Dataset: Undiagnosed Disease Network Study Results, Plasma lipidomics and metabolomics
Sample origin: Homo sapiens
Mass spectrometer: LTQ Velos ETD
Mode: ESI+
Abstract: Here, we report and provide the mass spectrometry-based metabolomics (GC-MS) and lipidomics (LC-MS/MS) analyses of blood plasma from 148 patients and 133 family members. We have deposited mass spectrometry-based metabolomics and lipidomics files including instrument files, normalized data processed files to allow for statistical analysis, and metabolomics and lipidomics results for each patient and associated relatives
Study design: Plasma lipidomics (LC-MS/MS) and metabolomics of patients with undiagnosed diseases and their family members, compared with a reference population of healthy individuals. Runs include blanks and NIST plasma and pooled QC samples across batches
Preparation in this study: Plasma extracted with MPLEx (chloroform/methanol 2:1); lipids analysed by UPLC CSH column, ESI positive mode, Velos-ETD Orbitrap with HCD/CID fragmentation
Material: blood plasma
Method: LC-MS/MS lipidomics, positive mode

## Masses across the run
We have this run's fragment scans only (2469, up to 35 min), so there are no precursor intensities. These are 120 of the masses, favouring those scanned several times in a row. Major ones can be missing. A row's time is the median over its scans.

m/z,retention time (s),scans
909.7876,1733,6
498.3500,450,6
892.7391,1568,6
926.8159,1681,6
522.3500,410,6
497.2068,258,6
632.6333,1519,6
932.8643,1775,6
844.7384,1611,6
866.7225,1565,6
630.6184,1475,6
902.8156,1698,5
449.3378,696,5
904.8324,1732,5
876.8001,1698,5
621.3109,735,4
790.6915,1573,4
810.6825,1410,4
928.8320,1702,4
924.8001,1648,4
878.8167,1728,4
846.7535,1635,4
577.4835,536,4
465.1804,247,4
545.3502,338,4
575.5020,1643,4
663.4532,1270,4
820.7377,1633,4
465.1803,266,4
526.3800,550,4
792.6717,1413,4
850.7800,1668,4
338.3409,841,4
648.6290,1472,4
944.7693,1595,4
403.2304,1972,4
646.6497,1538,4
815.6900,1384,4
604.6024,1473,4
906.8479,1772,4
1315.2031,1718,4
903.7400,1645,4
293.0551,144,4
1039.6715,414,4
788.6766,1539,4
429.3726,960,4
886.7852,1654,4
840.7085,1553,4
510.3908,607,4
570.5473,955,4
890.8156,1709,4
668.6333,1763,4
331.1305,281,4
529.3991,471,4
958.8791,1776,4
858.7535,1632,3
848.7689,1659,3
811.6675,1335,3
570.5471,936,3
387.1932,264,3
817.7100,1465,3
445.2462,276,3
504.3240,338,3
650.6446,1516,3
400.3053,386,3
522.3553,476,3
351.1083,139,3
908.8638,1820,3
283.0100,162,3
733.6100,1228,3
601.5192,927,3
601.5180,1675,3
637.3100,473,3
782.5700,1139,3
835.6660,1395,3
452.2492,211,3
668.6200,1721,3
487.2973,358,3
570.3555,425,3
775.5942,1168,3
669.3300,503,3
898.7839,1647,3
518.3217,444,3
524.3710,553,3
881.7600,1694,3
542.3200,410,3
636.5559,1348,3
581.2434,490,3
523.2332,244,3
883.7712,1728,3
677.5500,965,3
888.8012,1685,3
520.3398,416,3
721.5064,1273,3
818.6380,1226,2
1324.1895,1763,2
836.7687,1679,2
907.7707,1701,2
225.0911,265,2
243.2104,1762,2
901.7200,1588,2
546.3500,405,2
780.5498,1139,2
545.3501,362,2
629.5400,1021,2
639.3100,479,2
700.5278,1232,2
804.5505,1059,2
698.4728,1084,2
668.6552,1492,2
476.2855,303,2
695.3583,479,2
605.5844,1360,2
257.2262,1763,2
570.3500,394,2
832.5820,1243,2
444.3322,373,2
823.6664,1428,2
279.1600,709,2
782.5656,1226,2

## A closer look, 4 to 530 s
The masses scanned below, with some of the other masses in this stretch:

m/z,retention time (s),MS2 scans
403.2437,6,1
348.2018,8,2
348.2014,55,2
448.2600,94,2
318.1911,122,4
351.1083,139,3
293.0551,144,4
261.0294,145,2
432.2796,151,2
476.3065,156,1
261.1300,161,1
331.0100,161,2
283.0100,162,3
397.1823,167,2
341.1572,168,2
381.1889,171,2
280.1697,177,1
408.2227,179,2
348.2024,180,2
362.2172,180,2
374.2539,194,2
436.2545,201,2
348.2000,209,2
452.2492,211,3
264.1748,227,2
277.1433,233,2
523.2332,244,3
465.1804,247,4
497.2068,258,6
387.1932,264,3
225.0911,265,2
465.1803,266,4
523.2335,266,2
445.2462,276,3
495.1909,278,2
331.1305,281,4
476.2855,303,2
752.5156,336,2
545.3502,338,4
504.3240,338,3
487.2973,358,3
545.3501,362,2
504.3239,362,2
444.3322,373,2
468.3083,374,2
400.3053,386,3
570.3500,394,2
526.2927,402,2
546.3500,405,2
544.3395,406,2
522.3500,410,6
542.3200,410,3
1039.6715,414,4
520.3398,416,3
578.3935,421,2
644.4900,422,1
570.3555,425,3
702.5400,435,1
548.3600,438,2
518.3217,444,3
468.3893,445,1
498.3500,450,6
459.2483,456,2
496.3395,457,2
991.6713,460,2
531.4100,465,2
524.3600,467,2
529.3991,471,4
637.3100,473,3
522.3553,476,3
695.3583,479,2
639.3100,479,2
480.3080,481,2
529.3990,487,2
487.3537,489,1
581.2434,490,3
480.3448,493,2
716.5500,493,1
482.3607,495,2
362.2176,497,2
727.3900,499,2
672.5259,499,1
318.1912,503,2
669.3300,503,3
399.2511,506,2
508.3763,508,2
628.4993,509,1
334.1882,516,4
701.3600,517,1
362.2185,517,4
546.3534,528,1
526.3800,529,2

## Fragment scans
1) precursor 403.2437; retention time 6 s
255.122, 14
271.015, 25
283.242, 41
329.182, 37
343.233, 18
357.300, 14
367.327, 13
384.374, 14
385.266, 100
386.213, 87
Ion formula probably C19H35N2O7+. This ion alone may not settle the call.

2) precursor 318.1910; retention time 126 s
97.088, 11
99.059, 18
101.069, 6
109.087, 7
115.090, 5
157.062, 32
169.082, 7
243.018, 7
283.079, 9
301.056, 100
Composition C15H28NO6+; not identified further. This scan alone may not settle the call. Much of the strong signal is not assigned to this ion.

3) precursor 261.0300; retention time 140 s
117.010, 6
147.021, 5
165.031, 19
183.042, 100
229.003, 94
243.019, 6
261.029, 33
Reads as metal adduct ion.

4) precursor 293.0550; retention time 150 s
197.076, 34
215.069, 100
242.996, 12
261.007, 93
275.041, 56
Reads as inorganic or metal-containing ion. This scan alone may not settle the call.

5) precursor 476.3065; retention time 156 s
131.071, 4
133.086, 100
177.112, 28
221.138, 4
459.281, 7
Likely decaethylene glycol, OCCOCCOCCOCCOCCOCCOCCOCCOCCOCCO (C20H42O11, [M+NH4]+). Class: Organooxygen compounds.
Ranked candidates for C20H42O11 [M+NH4]+: 0.86 decaethylene glycol, OCCOCCOCCOCCOCCOCCOCCOCCOCCOCCO; 0.14 something else

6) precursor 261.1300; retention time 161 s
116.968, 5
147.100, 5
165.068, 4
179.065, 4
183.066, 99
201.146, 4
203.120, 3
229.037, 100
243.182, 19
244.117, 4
Ion formula probably C10H22NaO6+. This ion alone may not settle the call. Much of the strong signal is not assigned to this ion.

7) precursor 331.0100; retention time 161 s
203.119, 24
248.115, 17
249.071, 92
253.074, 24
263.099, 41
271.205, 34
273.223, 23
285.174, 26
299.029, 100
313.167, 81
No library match. No confident formula.

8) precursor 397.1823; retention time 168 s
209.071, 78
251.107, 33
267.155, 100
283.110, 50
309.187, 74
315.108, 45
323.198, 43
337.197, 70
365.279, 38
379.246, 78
Composition C18H30NaO8+; not identified further. This scan alone may not settle the call.

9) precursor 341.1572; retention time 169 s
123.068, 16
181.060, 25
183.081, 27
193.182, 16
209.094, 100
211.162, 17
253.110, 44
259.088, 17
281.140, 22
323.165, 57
Ion formula probably C15H26NaO7+. This scan alone may not settle the call.

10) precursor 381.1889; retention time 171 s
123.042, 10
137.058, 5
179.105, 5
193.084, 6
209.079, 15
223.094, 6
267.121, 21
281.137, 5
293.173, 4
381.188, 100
Likely formula C18H30O7 ([M+Na]+, ion C18H30NaO7+).

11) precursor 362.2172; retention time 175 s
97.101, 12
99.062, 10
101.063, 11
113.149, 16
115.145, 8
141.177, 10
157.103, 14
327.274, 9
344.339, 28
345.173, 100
Composition C17H32NO7+; not identified further. This scan alone may not settle the call.

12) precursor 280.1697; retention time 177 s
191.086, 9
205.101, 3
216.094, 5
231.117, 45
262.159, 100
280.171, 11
Tentative: E-10-Hydroxynortriptyline (C19H21NO, [M+H]+), CNCCC=C1c2ccccc2CC(O)c2ccccc21, or a close isomer.

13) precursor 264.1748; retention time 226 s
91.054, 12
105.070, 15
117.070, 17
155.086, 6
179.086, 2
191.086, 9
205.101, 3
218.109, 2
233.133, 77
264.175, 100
Level 2: Nortriptyline | C19H21N | [M+H]+ | CNCCC=C1c2ccccc2CCc2ccccc21. (Dibenzocycloheptenes)

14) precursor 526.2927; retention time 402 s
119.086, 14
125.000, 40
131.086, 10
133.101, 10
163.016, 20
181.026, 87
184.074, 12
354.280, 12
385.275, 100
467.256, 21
Fragment formulas: 385.275 C25H37O3+, 181.026 C5H10O5P+. Composition C27H45NO7P+; not identified further. Class: Glycerophospholipids.

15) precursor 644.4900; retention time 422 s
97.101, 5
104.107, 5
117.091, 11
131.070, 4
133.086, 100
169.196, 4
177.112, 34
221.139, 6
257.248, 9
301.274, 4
[M+NH4]+ of C32H66O11; a weak lead is CCCCCCCCCCCCOCCOCCOCCOCCOCCOCCOCCOCCOCCOCCO or something close to it. Class: Organooxygen compounds.

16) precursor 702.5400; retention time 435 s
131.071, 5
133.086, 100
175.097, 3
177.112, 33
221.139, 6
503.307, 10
Likely formula C35H72O12 ([M+NH4]+, ion C35H76NO12+). Class: Organooxygen compounds.
Ranked candidates for C35H72O12 [M+NH4]+: 0.26 CCCCCCCCCCCCCOCCOCCOCCOCCOCCOCCOCCOCCOCCOCCOCCO; 0.11 CC(C)CCCCCCCCCCOCCOCCOCCOCCOCCOCCOCCOCCOCCOCCOCCO; 0.63 something else

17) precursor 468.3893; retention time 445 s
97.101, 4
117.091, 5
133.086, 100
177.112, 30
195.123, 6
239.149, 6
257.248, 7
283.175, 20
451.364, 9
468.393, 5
[M+NH4]+ of C24H50O7; a weak lead is Hexaethylene glycol monododecyl ether, CCCCCCCCCCCCOCCOCCOCCOCCOCCOCCO or something close to it. Class: Organooxygen compounds.

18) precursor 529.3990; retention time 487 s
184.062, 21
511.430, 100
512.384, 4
Ion formula probably C32H53N2O4+. This scan alone may not settle the call. Much of the strong signal is not assigned to this ion.

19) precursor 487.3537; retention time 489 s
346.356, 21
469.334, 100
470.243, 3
Ion formula probably C29H47N2O4+. This scan alone may not settle the call. Much of the strong signal is not assigned to this ion.

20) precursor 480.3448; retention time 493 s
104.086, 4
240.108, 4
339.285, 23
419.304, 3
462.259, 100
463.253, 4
Composition C24H51NO6P+; not identified further. This scan alone may not settle the call.

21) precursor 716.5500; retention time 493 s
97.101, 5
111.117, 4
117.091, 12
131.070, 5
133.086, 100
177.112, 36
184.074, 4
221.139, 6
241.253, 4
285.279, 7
Fragment formulas: 285.279 C18H37O2+, 177.112 C8H17O4+, 133.086 C6H13O3+, 117.091 C6H13O2+. [M+NH4]+ of C36H74O12; a weak lead is CCCCCCCCCCCCCCOCCOCCOCCOCCOCCOCCOCCOCCOCCOCCOCCO or something close to it. Class: Organooxygen compounds.

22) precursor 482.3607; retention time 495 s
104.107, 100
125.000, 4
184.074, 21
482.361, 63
Likely the lipid LPC O-16:0 (C24H52NO6P, [M+H]+).

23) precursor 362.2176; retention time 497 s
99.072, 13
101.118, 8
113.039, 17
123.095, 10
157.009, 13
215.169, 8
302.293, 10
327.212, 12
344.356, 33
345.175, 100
Composition C17H32NO7+; not identified further. This scan alone may not settle the call.

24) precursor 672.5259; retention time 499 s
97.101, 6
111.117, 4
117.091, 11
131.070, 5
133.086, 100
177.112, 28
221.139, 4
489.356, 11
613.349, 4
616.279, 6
Likely formula C34H70O11 ([M+NH4]+, ion C34H74NO11+). Class: Organooxygen compounds.
Ranked candidates for C34H70O11 [M+NH4]+: 0.49 CCCCCCCCCCCCCCOCCOCCOCCOCCOCCOCCOCCOCCOCCOCCO; 0.51 something else

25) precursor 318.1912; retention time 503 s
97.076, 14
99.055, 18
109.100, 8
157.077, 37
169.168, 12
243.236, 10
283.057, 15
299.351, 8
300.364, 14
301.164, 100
Composition C15H28NO6+; not identified further. This scan alone may not settle the call.

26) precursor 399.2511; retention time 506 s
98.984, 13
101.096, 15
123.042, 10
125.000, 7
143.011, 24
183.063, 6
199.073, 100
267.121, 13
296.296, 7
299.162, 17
Fragment formulas: 299.162 C12H28O6P+, 199.073 C6H16O5P+, 143.011 C2H8O5P+, 101.096 C6H13O+. Likely Tri(butoxyethyl)phosphate, CCCCOCCOP(=O)(OCCOCCCC)OCCOCCCC (C18H39O7P, [M+H]+). Class: Organic phosphoric acids and derivatives.
Ranked candidates for C18H39O7P [M+H]+: 0.88 Tri(butoxyethyl)phosphate, CCCCOCCOP(=O)(OCCOCCCC)OCCOCCCC; 0.12 something else

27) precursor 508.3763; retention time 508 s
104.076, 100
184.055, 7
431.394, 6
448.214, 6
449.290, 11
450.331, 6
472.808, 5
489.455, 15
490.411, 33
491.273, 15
Ion formula probably C26H55NO6P+.

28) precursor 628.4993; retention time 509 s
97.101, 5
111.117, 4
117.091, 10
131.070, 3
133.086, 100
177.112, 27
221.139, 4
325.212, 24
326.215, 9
Assigned ions: 177.112 C8H17O4+, 133.086 C6H13O3+, 117.091 C6H13O2+, 97.101 C7H13+. Likely formula C32H66O10 ([M+NH4]+, ion C32H70NO10+). Class: Organooxygen compounds.
Ranked candidates for C32H66O10 [M+NH4]+: 0.51 CCCCCCCCCCCCCCOCCOCCOCCOCCOCCOCCOCCOCCOCCO; 0.49 something else

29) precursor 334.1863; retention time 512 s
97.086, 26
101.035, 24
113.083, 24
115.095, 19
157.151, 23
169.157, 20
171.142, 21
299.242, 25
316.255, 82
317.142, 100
Ion formula probably C15H28NO7+. This scan alone may not settle the call.

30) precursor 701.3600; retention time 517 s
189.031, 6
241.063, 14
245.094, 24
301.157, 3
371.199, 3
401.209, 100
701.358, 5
Ion formula probably C35H59O10P2+.

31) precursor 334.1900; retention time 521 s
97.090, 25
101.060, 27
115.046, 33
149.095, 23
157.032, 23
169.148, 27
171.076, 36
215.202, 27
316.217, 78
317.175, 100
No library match. No confident formula. Low-mass fragments fit 171.076 C7H11N2O3+, 101.060 C5H9O2+.

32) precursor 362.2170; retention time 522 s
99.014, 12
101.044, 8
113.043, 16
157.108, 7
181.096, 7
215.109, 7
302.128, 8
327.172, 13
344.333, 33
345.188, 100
Composition C17H32NO7+; not identified further. This scan alone may not settle the call.

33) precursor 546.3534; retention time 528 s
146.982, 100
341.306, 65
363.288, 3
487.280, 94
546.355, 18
Peaks explained: 487.280 C23H45NaO7P+, 341.306 C21H41O3+, 146.982 C2H5NaO4P+. Likely the lipid LPC 18:0 (C26H54NO7P, [M+Na]+).

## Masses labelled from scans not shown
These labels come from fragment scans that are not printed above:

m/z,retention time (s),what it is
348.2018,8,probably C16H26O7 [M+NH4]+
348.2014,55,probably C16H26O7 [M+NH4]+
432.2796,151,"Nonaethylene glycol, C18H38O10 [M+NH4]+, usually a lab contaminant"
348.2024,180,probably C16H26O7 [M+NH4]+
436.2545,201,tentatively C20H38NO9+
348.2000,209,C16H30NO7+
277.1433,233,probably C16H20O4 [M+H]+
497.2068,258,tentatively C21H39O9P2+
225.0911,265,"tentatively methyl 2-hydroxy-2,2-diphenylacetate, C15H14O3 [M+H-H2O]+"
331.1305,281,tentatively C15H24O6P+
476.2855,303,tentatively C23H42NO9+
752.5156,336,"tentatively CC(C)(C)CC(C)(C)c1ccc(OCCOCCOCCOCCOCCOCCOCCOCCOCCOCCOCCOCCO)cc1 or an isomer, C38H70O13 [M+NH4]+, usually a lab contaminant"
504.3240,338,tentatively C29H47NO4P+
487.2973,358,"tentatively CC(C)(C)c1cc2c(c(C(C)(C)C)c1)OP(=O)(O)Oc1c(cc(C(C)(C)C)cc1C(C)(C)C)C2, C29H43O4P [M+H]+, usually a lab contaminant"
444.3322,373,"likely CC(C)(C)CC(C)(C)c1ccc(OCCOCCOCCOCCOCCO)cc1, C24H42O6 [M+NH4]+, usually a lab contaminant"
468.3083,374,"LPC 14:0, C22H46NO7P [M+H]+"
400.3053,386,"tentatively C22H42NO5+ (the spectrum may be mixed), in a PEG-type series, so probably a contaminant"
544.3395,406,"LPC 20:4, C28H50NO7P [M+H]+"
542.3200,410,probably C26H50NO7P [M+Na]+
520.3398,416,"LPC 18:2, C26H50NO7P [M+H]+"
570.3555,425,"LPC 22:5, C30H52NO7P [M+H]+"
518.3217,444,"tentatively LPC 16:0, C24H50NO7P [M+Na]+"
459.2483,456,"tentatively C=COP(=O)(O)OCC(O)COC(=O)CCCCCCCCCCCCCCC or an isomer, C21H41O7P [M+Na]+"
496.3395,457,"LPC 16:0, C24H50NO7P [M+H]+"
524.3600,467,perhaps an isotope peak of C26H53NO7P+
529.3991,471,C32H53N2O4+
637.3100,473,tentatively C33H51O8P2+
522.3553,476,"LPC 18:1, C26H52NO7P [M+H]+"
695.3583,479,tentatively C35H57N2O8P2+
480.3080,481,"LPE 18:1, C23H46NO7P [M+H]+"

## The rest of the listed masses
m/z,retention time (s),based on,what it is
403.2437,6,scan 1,tentatively C19H35N2O7+
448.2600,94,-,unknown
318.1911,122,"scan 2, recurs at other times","probably C15H28NO6+ (the spectrum may be mixed) (perhaps background, or a peak's tail)"
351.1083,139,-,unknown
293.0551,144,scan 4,probably an inorganic or metal-containing ion
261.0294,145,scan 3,probably a metal adduct ion
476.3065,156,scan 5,"likely decaethylene glycol, C20H42O11 [M+NH4]+, usually a lab contaminant"
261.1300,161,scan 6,tentatively C10H22NaO6+ (the spectrum may be mixed)
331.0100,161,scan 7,unknown
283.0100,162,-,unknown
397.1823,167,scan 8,probably C18H30NaO8+
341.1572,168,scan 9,tentatively C15H26NaO7+
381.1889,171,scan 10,probably C18H30O7 [M+Na]+
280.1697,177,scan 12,"tentatively E-10-Hydroxynortriptyline or an isomer, C19H21NO [M+H]+"
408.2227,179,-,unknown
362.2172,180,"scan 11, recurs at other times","probably C17H32NO7+ (perhaps background, or a peak's tail)"
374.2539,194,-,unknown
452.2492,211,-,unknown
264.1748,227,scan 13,"putatively Nortriptyline, C19H21N [M+H]+"
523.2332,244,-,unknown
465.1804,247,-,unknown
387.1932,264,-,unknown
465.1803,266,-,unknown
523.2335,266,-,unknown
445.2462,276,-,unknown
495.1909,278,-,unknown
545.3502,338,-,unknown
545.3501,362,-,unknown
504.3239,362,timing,"probably [M+NH4]+ of the molecule that gives 487.2973 (C29H43O4P), usually a lab contaminant"
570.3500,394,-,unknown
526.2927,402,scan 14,C27H45NO7P+
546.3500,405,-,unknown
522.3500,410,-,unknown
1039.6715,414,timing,probably [2M+H]+ of the molecule that gives 520.3398 (LPC 18:2)
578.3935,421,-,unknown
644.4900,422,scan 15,"tentatively CCCCCCCCCCCCOCCOCCOCCOCCOCCOCCOCCOCCOCCOCCO or an isomer, C32H66O11 [M+NH4]+, usually a lab contaminant"
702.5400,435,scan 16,probably C35H72O12 [M+NH4]+
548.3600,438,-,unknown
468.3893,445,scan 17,"tentatively Hexaethylene glycol monododecyl ether or an isomer, C24H50O7 [M+NH4]+, usually a lab contaminant"
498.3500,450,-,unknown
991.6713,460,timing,probably [2M+H]+ of the molecule that gives 496.3395 (LPC 16:0)
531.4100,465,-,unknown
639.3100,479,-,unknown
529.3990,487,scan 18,tentatively C32H53N2O4+ (the spectrum may be mixed)
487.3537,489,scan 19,tentatively C29H47N2O4+ (the spectrum may be mixed)
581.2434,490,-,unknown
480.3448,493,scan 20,probably C24H51NO6P+
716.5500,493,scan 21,"tentatively CCCCCCCCCCCCCCOCCOCCOCCOCCOCCOCCOCCOCCOCCOCCOCCO or an isomer, C36H74O12 [M+NH4]+, usually a lab contaminant"
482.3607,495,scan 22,"likely LPC O-16:0, C24H52NO6P [M+H]+"
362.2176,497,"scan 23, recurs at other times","probably C17H32NO7+ (perhaps background, or a peak's tail)"
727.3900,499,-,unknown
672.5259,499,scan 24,probably C34H70O11 [M+NH4]+
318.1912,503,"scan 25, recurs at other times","probably C15H28NO6+ (perhaps background, or a peak's tail)"
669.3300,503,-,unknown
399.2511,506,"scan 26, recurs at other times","likely Tri(butoxyethyl)phosphate, C18H39O7P [M+H]+, usually a lab contaminant (perhaps background, or a peak's tail)"
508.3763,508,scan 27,tentatively C26H55NO6P+
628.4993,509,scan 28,probably C32H66O10 [M+NH4]+
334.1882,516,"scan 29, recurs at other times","tentatively C15H28NO7+ (perhaps background, or a peak's tail)"
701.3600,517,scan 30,tentatively C35H59O10P2+
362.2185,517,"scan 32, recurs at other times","probably C17H32NO7+ (perhaps background, or a peak's tail)"
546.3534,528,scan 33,"likely LPC 18:0, C26H54NO7P [M+Na]+"
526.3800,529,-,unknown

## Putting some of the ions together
- At 358 s, 2 masses probably come from one molecule, tentatively CC(C)(C)c1cc2c(c(C(C)(C)C)c1)OP(=O)(O)Oc1c(cc(C(C)(C)C)cc1C(C)(C)C)C2 (C29H43O4P), usually a lab contaminant: 487.2973 [M+H]+ and 504.3239 [M+NH4]+.
- At 416 s, 2 masses probably come from one molecule, LPC 18:2 (C26H50NO7P): 520.3398 [M+H]+ and 1039.6715 [2M+H]+.
- At 457 s, 2 masses probably come from one molecule, LPC 16:0 (C24H50NO7P): 496.3395 [M+H]+ and 991.6713 [2M+H]+.